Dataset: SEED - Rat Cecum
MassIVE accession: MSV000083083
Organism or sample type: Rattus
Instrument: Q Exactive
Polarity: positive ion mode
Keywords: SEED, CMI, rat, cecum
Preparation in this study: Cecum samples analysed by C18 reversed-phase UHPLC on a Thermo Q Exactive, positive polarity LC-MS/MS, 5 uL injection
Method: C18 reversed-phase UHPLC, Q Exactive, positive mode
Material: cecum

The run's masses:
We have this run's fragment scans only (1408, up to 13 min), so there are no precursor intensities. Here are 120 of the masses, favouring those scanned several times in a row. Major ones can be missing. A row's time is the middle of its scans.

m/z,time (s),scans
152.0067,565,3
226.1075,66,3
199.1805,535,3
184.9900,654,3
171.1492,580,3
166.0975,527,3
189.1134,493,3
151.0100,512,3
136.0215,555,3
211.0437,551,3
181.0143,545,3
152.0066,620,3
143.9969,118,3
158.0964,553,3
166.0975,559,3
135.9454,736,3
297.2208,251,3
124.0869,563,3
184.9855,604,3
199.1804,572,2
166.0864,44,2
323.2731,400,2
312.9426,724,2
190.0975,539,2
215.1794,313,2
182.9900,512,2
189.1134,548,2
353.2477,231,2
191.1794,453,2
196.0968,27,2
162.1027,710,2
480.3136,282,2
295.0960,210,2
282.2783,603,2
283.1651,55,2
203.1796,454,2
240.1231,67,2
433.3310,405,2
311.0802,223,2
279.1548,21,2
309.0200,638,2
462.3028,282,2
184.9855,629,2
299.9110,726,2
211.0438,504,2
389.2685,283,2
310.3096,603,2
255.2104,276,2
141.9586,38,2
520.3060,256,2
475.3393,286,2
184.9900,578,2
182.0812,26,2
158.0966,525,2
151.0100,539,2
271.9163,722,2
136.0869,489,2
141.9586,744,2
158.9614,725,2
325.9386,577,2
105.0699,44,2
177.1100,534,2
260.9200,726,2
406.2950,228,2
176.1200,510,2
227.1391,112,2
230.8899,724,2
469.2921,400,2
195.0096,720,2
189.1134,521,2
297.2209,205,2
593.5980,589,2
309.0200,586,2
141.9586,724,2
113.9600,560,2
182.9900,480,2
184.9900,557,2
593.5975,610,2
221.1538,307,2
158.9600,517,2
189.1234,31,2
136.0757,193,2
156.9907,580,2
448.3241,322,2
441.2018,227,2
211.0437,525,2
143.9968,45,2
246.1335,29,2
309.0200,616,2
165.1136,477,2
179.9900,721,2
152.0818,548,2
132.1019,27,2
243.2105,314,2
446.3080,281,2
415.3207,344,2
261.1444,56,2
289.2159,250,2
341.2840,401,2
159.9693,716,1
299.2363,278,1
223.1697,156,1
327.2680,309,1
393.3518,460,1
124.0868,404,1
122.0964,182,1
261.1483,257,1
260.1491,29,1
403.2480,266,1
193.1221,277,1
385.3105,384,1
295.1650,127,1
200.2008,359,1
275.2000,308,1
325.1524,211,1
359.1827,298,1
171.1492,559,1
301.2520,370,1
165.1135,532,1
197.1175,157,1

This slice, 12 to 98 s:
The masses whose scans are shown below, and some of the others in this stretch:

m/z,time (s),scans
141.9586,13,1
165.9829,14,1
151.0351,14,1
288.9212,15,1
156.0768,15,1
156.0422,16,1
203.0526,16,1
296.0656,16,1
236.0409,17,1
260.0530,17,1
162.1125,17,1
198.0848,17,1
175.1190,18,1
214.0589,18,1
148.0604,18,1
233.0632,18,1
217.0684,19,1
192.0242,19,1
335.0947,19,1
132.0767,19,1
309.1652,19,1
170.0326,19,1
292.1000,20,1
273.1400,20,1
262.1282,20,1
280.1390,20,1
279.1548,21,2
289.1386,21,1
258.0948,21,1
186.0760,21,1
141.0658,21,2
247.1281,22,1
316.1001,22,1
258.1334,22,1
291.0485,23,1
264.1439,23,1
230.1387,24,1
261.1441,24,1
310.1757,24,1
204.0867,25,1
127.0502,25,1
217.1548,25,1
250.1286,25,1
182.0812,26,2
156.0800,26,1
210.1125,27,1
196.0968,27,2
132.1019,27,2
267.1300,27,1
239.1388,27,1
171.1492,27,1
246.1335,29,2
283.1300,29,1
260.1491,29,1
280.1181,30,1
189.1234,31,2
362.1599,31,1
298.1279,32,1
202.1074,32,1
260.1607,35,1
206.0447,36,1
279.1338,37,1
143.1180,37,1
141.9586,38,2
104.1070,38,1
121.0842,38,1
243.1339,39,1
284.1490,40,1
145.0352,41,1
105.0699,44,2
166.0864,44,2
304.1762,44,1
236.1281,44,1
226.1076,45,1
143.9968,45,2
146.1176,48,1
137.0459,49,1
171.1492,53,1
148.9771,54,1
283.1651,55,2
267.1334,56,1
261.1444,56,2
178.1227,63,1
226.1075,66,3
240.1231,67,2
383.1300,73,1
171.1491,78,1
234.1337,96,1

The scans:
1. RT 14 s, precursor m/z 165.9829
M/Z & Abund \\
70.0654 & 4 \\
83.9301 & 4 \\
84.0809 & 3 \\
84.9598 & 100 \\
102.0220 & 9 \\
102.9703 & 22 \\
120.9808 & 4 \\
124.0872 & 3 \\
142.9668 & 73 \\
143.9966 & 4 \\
Reads as inorganic or metal-containing ion.

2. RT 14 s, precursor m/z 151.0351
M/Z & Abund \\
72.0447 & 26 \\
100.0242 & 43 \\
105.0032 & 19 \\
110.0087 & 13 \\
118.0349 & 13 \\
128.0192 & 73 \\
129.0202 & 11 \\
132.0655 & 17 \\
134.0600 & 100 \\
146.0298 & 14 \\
Reads as magnesium adduct ion (MgC5H7N2O2+).

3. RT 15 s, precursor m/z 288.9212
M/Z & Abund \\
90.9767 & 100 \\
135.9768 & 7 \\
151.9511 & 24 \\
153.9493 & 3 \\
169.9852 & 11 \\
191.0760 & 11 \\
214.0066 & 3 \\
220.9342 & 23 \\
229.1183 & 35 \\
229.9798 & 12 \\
Reads as inorganic or metal-containing ion.

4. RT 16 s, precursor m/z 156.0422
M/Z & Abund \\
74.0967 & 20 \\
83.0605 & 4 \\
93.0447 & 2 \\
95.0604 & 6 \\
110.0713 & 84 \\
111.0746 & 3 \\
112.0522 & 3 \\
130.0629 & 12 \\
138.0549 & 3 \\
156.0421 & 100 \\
Reads as inorganic or metal-containing ion. This scan alone may not settle the call.

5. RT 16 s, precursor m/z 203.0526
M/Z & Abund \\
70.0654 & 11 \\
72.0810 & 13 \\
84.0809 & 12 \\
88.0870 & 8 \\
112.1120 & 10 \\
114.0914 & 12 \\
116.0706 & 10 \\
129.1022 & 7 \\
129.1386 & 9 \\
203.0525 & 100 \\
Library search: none. No formula scored well.

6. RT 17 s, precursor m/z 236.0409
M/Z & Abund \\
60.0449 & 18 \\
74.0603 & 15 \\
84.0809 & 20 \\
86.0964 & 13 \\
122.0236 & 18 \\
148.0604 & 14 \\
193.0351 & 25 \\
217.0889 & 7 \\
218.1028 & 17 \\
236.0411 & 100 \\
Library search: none. Tentative formulas, best first: C8H14NO3S2+ 0.57. Top candidate: [M+H]+ of C8H13NO3S2. If C8H14NO3S2+: peaks explained: 193.0351 C7H13O2S2+, 122.0236 C6H4NO2+, 86.0964 C5H12N+, 84.0809 C5H10N+, 74.0603 C3H8NO+, 60.0449 C2H6NO+. Neutral losses: HNCO to 193.0351.

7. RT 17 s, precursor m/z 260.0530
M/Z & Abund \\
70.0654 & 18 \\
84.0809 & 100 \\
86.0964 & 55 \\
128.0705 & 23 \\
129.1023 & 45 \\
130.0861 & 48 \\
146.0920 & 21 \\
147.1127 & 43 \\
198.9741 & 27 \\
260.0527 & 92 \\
Tentative composition C11H11NNaO5+. Another ion of the same compound would help confirm this.

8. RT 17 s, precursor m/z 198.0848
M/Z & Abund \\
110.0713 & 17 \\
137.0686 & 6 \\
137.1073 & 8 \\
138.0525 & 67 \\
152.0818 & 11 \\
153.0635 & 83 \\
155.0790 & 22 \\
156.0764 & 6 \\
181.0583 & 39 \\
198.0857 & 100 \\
Citrulline, C6H13N3O3, [M+Na]+, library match (level 2). SMILES N=C(O)NCCCC(N)C(=O)O. Class: Carboxylic acids and derivatives.
Peak assignments:
- 137.0686: C5H10N2NaO+ (loss of CH3NO2)
- 138.0525: C5H9NNaO2+ (loss of CH4N2O)
- 153.0635: C5H10N2NaO2+ (loss of CH3NO)
- 155.0790: C5H12N2NaO2+ (loss of HNCO)
- 181.0583: C6H10N2NaO3+ (loss of NH3)
- 198.0857: precursor

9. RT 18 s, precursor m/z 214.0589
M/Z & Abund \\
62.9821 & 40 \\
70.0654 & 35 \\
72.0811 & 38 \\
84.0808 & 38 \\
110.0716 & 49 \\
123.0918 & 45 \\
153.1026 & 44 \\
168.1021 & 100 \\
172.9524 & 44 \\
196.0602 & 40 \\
Appears at about the same time as scan 8, and the two masses fit one molecule, C6H13N3O3, as [M+Na]+ there and [M+K]+ here. The ion is then C6H13KN3O3+.

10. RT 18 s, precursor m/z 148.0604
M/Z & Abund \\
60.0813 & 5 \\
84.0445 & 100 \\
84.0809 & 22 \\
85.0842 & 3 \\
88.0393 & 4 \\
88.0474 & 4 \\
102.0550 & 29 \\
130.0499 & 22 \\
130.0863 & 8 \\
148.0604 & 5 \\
Neutral formula C5H9NO4 ([M+H]+); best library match glutamic acid, SMILES C(=O)(O)C(N)CCC(=O)O. Belongs to Organic acids and derivatives / Carboxylic acids and derivatives.
Peak assignments:
- 84.0445: C4H6NO+ (loss of CH2O2 + H2O)
- 102.0550: C4H8NO2+ (loss of CH2O2)
- 130.0499: C5H8NO3+ (loss of H2O)
- 148.0604: precursor

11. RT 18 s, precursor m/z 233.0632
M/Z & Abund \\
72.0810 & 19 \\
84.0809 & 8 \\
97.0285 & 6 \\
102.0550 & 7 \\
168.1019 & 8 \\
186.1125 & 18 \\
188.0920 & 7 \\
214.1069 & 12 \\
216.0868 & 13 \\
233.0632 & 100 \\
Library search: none. No formula scored well. By mass alone: 102.0550 C4H8NO2+, 97.0285 C5H5O2+.

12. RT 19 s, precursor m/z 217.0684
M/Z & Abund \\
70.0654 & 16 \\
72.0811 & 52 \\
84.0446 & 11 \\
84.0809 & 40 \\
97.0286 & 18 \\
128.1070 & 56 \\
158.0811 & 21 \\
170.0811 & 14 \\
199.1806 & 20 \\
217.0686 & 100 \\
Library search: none. No formula scored well. By mass alone: 84.0446 C4H6NO+, 70.0654 C4H8N+. Possible markers: 84.0446 (glutamate or glutamine fragment), 70.0654 (proline immonium).

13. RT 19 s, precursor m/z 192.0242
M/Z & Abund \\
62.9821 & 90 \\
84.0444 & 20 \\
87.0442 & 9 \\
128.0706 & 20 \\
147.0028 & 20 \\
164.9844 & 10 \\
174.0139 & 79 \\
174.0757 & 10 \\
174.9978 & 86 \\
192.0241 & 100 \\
Appears at about the same time as scan 10, and the two masses fit one molecule, C5H9NO4, as [M+H]+ there and [M+2Na-H]+ here. Going by this scan only: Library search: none. No formula scored well. Neutral losses: NH3 to 174.9978, H2O to 174.0139, CH3NO to 147.0028, C5H7NO3 to 62.9821.

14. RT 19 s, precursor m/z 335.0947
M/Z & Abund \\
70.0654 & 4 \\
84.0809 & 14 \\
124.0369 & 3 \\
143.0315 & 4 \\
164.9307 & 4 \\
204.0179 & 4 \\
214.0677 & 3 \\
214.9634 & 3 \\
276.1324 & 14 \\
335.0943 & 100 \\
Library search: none. No formula scored well. By mass alone: 84.0809 C5H10N+, 70.0654 C4H8N+. Possible markers: 84.0809 (lysine or pipecolate immonium), 70.0654 (proline immonium).

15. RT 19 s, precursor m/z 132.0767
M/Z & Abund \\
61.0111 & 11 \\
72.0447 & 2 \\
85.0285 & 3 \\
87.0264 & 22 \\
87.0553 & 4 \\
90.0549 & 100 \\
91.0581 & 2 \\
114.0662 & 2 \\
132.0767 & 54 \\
[M+H]+ of C4H9N3O2, probably Creatine, CN(CC(=O)O)C(=N)N. Likely class: Carboxylic acids and derivatives.
Peak assignments:
- 90.0549: C3H8NO2+ (loss of CH2N2)
- 132.0767: precursor
Ranked candidates for C4H9N3O2 [M+H]+:
- 0.81 Creatine, CN(CC(=O)O)C(=N)N
- 0.19 something else

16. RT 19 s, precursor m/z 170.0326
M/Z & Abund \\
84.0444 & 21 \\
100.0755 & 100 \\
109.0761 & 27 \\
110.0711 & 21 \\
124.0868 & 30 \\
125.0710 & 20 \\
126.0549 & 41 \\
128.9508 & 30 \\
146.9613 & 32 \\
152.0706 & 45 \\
Comes out with scan 15, and together they fit one molecule, C4H9N3O2, as [M+H]+ there and [M+K]+ here. Going by this scan only: Reads as inorganic or metal-containing ion. This scan alone may not settle the call.

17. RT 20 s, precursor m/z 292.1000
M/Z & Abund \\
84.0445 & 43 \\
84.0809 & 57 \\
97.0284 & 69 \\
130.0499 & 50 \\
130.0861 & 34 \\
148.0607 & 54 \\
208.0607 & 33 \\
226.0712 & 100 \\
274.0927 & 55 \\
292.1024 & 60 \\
Tentative composition C11H18NO8+.
Peak assignments:
- 84.0445: C4H6NO+
- 84.0809: C5H10N+
- 97.0284: C5H5O2+
- 130.0499: C5H8NO3+
- 130.0861: C6H12NO2+
- 148.0607: C5H10NO4+
- 208.0607: C10H10NO4+
- 226.0712: C10H12NO5+
- 274.0927: C11H16NO7+ (loss of H2O)
- 292.1024: precursor

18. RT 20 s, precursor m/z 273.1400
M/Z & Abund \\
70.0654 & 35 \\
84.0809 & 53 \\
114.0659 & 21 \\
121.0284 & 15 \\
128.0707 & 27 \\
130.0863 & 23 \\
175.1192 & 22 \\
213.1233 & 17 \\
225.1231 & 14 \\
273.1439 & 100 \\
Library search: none. No formula scored well. By mass alone: 130.0863 C6H12NO2+, 128.0707 C6H10NO2+, 84.0809 C5H10N+, 70.0654 C4H8N+. Possible markers: 84.0809 (lysine or pipecolate immonium), 70.0654 (proline immonium).

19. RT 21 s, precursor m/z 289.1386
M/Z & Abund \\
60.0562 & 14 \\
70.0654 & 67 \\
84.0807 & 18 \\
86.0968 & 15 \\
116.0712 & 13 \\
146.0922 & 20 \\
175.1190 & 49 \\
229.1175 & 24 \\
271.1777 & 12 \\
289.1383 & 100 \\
Tentative composition C12H21N2O6+. This scan alone may not settle the call.
Peak assignments:
- 70.0654: C4H8N+
- 84.0807: C5H10N+
- 86.0968: C5H12N+
- 116.0712: C5H10NO2+
- 229.1175: C10H17N2O4+ (loss of C2H4O2)
- 289.1383: precursor

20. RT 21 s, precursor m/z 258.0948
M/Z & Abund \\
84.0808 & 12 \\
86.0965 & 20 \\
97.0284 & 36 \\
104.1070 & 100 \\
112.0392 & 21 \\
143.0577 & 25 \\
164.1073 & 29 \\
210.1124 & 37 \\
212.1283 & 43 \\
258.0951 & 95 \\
[M+Na]+ of C9H17NO6; a weak lead is Methyl 2-acetamido-2-deoxy-glucopyranoside, COC1OC(CO)C(O)C(O)C1NC(C)=O or something close to it. Likely class: Organooxygen compounds. Another ion of the same compound would help confirm this.
Peak assignments:
- 84.0808: C5H10N+
- 86.0965: C5H12N+
- 97.0284: C5H5O2+
- 104.1070: C5H14NO+
- 112.0392: C5H6NO2+
- 258.0951: precursor

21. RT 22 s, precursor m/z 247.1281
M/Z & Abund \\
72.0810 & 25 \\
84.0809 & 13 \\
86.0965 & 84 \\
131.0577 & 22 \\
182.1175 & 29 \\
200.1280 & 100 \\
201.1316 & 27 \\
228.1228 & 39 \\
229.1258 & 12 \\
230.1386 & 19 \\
The ion is C10H19N2O5+.

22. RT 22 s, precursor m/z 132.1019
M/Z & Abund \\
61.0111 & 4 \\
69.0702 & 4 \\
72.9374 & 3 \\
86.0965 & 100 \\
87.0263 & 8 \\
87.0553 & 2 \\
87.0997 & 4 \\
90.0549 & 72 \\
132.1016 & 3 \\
[M+H]+ of C6H13NO2; a weak lead is Leucine, CC(C)CC(N)C(=O)O or something close to it.
Peak assignments:
- 86.0965: C5H12N+ (loss of CH2O2)
- 90.0549: C3H8NO2+ (loss of C3H6)
- 132.1016: precursor

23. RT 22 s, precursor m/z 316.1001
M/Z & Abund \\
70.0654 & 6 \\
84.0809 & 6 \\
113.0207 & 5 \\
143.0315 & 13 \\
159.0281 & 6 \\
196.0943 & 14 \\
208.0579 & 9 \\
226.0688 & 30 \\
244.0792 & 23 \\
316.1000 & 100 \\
Tentatively N-Acetylmuramic Acid, CC(=O)NC1C(O)OC(CO)C(O)C1OC(C)C(=O)O (C11H19NO8, [M+Na]+). Likely class: Organooxygen compounds.
Peak assignments:
- 70.0654: C4H8N+
- 84.0809: C5H10N+
- 113.0207: C3H6NaO3+
- 143.0315: C4H8NaO4+
- 159.0281: C6H7O5+
- 196.0943: C8H15NNaO3+
- 208.0579: C8H11NNaO4+
- 226.0688: C8H13NNaO5+ (loss of C3H6O3)
- 244.0792: C8H15NNaO6+ (loss of C3H4O2)
- 316.1000: precursor
Ranked candidates for C11H19NO8 [M+Na]+:
- 0.74 N-Acetylmuramic Acid, CC(=O)NC1C(O)OC(CO)C(O)C1OC(C)C(=O)O
- 0.26 something else

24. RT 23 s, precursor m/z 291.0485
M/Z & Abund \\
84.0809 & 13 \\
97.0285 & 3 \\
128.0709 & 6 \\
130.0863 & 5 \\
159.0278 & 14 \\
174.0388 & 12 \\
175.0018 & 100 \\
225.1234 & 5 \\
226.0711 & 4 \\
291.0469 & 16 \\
Tentatively Deoxyinosine, O=c1[nH]cnc2c1ncn2C1CC(O)C(CO)O1 (C10H12N4O4, [M+K]+).
Peak assignments:
- 84.0809: C5H10N+
- 128.0709: C6H10NO2+
- 174.0388: C4H6N4O4+•
- 291.0469: precursor
Ranked candidates for C10H12N4O4 [M+K]+:
- 0.60 Deoxyinosine, O=c1[nH]cnc2c1ncn2C1CC(O)C(CO)O1
- 0.40 something else

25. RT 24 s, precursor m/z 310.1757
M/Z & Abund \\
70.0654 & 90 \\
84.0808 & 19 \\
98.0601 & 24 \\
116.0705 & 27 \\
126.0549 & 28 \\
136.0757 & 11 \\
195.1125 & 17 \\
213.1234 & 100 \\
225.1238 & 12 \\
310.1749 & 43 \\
[M+H]+ of C15H23N3O4; probably Pro-Pro-Pro, O=C(O)C1CCCN1C(=O)C1CCCN1C(=O)C1CCCN1 or a near isomer.
Peak assignments:
- 70.0654: C4H8N+
- 84.0808: C5H10N+
- 98.0601: C5H8NO+
- 116.0705: C5H10NO2+
- 126.0549: C6H8NO2+
- 136.0757: C8H10NO+
- 195.1125: C10H15N2O2+
- 213.1234: C10H17N2O3+ (loss of C5H7NO)
- 225.1238: C11H17N2O3+ (loss of C4H7NO)
- 310.1749: precursor

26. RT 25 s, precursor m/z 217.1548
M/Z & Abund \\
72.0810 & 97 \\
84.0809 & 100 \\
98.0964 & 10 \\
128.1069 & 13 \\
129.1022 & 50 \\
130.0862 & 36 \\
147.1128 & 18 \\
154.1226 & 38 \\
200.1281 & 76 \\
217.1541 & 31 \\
Tentatively Lys-C4:0, CCCC(=O)NC(CCCCN)C(=O)O (C10H20N2O3, [M+H]+). Likely class: Carboxylic acids and derivatives.
Peak assignments:
- 72.0810: C4H10N+
- 84.0809: C5H10N+
- 98.0964: C6H12N+
- 128.1069: C7H14NO+ (loss of C3H7NO2)
- 129.1022: C6H13N2O+ (loss of C4H8O2)
- 130.0862: C6H12NO2+ (loss of C4H9NO)
- 147.1128: C6H15N2O2+ (loss of C4H6O)
- 154.1226: C9H16NO+ (loss of CH5NO2)
- 200.1281: C10H18NO3+ (loss of NH3)
- 217.1541: precursor
Ranked candidates for C10H20N2O3 [M+H]+:
- 0.55 Lys-C4:0, CCCC(=O)NC(CCCCN)C(=O)O
- 0.04 C4:0 N-Acyl Lysine, CCCC(=O)NCCCCC(N)C(=O)O
- 0.41 something else

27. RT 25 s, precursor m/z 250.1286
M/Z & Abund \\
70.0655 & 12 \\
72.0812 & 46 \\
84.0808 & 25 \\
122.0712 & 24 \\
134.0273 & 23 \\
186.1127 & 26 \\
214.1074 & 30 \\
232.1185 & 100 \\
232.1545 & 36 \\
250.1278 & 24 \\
Likely formula C10H19NO6 ([M+H]+, ion C10H20NO6+).
Peak assignments:
- 70.0655: C4H8N+
- 72.0812: C4H10N+
- 84.0808: C5H10N+
- 186.1127: C9H16NO3+ (loss of CH2O2 + H2O)
- 214.1074: C10H16NO4+ (loss of 2 H2O)
- 232.1185: C10H18NO5+ (loss of H2O)
- 250.1278: precursor
Ranked candidates for C10H19NO6 [M+H]+:
- 0.07 CC(C)C(NCC(=O)C(O)C(O)CO)C(=O)O
- 0.07 CC(C)C(NCC1(O)OCC(O)C1O)C(=O)O (in silico)
- 0.86 something else

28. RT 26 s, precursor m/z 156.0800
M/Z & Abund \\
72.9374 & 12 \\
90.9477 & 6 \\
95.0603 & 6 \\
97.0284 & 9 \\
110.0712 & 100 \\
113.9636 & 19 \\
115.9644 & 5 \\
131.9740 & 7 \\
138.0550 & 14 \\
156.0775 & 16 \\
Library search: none. No formula scored well. By mass alone: 97.0284 C5H5O2+.

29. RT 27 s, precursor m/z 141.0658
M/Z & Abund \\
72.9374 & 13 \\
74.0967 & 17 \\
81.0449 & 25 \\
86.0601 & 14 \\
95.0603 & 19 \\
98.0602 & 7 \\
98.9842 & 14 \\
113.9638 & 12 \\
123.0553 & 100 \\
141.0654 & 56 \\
Likely formula C6H8N2O2 ([M+H]+, ion C6H9N2O2+).
Peak assignments:
- 81.0449: C4H5N2+ (loss of C2H4O2)
- 86.0601: C4H8NO+ (loss of C2HNO)
- 95.0603: C5H7N2+ (loss of CH2O2)
- 98.0602: C5H8NO+ (loss of HNCO)
- 123.0553: C6H7N2O+ (loss of H2O)
- 141.0654: precursor
Ranked candidates for C6H8N2O2 [M+H]+:
- 0.33 imidazole propionate, O=C(O)CCc1c[nH]cn1
- 0.67 something else

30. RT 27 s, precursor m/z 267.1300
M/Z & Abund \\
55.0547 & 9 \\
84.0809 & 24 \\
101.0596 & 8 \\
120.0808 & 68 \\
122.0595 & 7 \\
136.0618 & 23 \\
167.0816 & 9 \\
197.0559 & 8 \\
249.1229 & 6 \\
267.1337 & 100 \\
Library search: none. No formula scored well. By mass alone: 136.0618 C5H6N5+, 101.0596 C5H9O2+, 84.0809 C5H10N+, 55.0547 C4H7+. Possible markers: 136.0618 (protonated adenine), 84.0809 (lysine or pipecolate immonium).

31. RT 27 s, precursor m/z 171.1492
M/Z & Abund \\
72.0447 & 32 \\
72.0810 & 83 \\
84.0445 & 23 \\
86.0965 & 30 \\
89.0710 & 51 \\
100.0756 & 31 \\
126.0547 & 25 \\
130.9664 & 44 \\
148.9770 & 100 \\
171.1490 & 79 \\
Likely formula C9H18N2O ([M+H]+, ion C9H19N2O+).
Peak assignments:
- 72.0447: C3H6NO+ (loss of C6H13N)
- 72.0810: C4H10N+ (loss of C5H9NO)
- 84.0445: C4H6NO+ (loss of C5H13N)
- 86.0965: C5H12N+ (loss of C4H7NO)
- 89.0710: C3H9N2O+ (loss of C6H10)
- 100.0756: C5H10NO+ (loss of C4H9N)
- 171.1490: precursor

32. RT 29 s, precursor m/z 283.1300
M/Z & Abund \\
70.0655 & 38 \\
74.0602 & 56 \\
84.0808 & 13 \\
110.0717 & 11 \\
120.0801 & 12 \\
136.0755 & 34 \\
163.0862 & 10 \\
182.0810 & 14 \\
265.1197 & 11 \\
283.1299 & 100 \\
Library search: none. Tentative formulas, best first: C14H15N6O+ 0.57. Top candidate: [M+H]+ of C14H14N6O. If C14H15N6O+: fragment formulas: 265.1197 C14H13N6+, 163.0862 C9H11N2O+, 136.0755 C8H10NO+, 120.0801 C8H10N+, 110.0717 C5H8N3+, 84.0808 C5H10N+, 74.0602 C3H8NO+, 70.0655 C4H8N+. Neutral losses: H2O to 265.1197.

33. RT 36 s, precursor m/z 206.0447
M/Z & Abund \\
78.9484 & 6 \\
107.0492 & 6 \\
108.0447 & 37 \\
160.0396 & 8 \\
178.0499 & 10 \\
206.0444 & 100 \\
Likely formula C10H7NO4 ([M+H]+, ion C10H8NO4+).
Peak assignments:
- 107.0492: C7H7O+ (loss of C3HNO3)
- 108.0447: C6H6NO+ (loss of C4H2O3)
- 160.0396: C9H6NO2+ (loss of CH2O2)
- 178.0499: C9H8NO3+ (loss of CO)
- 206.0444: precursor
Ranked candidates for C10H7NO4 [M+H]+:
- 0.23 xanthurenic acid, O=C(O)c1cc(O)c2cccc(O)c2n1
- 0.06 6-hydroxykynurenic acid, O=C(O)c1cc(=O)c2cc(O)ccc2[nH]1
- 0.06 (8-hydroxy-4-oxo-1H-quinolin-2-yl) formate, O=COc1cc(=O)c2cccc(O)c2[nH]1
- 0.65 something else

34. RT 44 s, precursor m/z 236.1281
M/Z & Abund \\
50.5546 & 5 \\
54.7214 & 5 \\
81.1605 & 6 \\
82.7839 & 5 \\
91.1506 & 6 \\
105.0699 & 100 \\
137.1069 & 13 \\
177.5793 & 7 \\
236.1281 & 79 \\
Tentative composition C13H18NO3+.
Peak assignments:
- 105.0699: C8H9+
- 236.1281: precursor

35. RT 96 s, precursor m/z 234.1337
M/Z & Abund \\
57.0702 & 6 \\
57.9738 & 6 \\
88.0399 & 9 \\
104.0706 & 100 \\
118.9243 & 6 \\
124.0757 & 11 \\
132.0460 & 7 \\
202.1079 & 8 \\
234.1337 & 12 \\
Tentatively Methyl pantothenate, COC(=O)CCNC(=O)C(O)C(C)(C)CO (C10H19NO5, [M+H]+). Likely class: Carboxylic acids and derivatives.
Peak assignments:
- 57.0702: C4H9+
- 88.0399: C3H6NO2+
- 104.0706: C4H10NO2+
- 124.0757: C7H10NO+
- 202.1079: C9H16NO4+ (loss of CH4O)
- 234.1337: precursor
Ranked candidates for C10H19NO5 [M+H]+:
- 0.63 Methyl pantothenate, COC(=O)CCNC(=O)C(O)C(C)(C)CO
- 0.37 something else

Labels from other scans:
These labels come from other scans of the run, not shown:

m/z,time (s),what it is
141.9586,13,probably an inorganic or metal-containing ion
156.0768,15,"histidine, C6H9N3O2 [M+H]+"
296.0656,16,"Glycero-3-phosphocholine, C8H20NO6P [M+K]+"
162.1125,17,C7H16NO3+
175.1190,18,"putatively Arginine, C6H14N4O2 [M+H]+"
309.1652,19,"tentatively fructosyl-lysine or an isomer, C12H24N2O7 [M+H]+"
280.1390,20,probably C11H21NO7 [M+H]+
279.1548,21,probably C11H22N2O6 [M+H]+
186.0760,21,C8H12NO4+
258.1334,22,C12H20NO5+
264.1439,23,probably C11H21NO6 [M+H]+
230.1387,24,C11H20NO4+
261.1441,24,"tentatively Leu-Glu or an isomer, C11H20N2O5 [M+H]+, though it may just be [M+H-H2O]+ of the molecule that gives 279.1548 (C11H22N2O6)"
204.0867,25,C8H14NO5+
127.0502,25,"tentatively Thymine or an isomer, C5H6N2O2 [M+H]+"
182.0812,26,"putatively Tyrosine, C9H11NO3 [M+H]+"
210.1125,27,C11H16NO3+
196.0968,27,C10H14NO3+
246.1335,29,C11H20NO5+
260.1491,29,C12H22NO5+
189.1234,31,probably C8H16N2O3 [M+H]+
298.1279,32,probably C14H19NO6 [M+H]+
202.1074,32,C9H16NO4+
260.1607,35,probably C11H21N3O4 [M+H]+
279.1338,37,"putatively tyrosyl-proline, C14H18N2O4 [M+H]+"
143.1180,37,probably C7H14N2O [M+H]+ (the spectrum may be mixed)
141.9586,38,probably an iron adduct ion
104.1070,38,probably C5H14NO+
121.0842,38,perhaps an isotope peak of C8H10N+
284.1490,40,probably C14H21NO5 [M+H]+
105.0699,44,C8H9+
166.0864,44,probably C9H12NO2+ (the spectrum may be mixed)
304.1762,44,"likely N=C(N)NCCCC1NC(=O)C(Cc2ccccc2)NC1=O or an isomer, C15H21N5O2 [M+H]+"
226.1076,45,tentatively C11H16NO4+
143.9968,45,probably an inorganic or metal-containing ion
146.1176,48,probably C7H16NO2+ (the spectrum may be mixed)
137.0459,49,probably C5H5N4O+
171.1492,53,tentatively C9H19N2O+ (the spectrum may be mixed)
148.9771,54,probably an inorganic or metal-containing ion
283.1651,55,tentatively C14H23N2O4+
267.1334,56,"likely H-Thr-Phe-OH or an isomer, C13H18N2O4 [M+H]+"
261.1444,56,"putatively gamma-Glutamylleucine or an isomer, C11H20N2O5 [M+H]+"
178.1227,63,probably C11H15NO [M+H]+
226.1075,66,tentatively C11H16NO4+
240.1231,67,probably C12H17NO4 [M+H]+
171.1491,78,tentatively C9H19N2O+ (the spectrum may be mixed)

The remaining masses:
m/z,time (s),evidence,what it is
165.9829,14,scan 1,probably an inorganic or metal-containing ion
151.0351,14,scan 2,probably a magnesium adduct ion
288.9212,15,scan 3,probably an inorganic or metal-containing ion
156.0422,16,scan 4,probably an inorganic or metal-containing ion
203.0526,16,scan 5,unknown
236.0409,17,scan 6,unknown
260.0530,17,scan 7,tentatively C11H11NNaO5+
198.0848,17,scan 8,"putatively Citrulline, C6H13N3O3 [M+Na]+"
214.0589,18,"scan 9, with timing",probably [M+K]+ of the molecule that gives 198.0848 (putatively Citrulline)
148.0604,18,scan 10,"putatively glutamic acid, C5H9NO4 [M+H]+"
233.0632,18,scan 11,unknown
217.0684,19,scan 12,unknown
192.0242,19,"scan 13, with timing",probably [M+2Na-H]+ of the molecule that gives 148.0604 (putatively glutamic acid)
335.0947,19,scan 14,unknown
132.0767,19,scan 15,"likely Creatine, C4H9N3O2 [M+H]+"
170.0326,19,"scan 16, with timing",probably [M+K]+ of the molecule that gives 132.0767 (likely Creatine)
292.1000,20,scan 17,tentatively C11H18NO8+
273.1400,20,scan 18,unknown
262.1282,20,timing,probably [M+H-NH3]+ of the molecule that gives 279.1548 (C11H22N2O6)
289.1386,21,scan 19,tentatively C12H21N2O6+
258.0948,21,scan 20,"tentatively Methyl 2-acetamido-2-deoxy-glucopyranoside or an isomer, C9H17NO6 [M+Na]+"
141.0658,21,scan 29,probably C6H8N2O2 [M+H]+
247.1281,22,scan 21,probably C10H19N2O5+
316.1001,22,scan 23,"tentatively N-Acetylmuramic Acid, C11H19NO8 [M+Na]+"
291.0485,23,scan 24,"tentatively Deoxyinosine, C10H12N4O4 [M+K]+"
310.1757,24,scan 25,"likely Pro-Pro-Pro or an isomer, C15H23N3O4 [M+H]+"
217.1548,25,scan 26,"tentatively Lys-C4:0, C10H20N2O3 [M+H]+"
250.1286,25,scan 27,probably C10H19NO6 [M+H]+
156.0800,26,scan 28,unknown
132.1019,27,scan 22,"tentatively Leucine or an isomer, C6H13NO2 [M+H]+"
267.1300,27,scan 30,unknown
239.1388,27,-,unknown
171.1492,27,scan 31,probably C9H18N2O [M+H]+
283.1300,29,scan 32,unknown
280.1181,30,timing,probably [M+H-H2O]+ of the molecule that gives 298.1279 (C14H19NO6)
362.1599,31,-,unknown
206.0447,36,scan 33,probably C10H7NO4 [M+H]+
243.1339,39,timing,probably [M+H-NH3]+ of the molecule that gives 260.1607 (C11H21N3O4)
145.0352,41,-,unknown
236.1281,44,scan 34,tentatively C13H18NO3+
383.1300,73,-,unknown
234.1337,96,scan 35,"tentatively Methyl pantothenate, C10H19NO5 [M+H]+"

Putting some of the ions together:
- At 17 s, 2 masses probably come from one molecule, putatively Citrulline (C6H13N3O3): 198.0848 [M+Na]+ and 214.0589 [M+K]+.
- At 18 s, 2 masses probably come from one molecule, putatively glutamic acid (C5H9NO4): 148.0604 [M+H]+ and 192.0242 [M+2Na-H]+.
- At 19 s, 2 masses probably come from one molecule, likely Creatine (C4H9N3O2): 132.0767 [M+H]+ and 170.0326 [M+K]+.
- At 21 s, 2 masses probably come from one molecule, C11H22N2O6: 279.1548 [M+H]+ and 262.1282 [M+H-NH3]+.
- At 32 s, 2 masses probably come from one molecule, C14H19NO6: 298.1279 [M+H]+ and 280.1181 [M+H-H2O]+.
- At 35 s, 2 masses probably come from one molecule, C11H21N3O4: 260.1607 [M+H]+ and 243.1339 [M+H-NH3]+.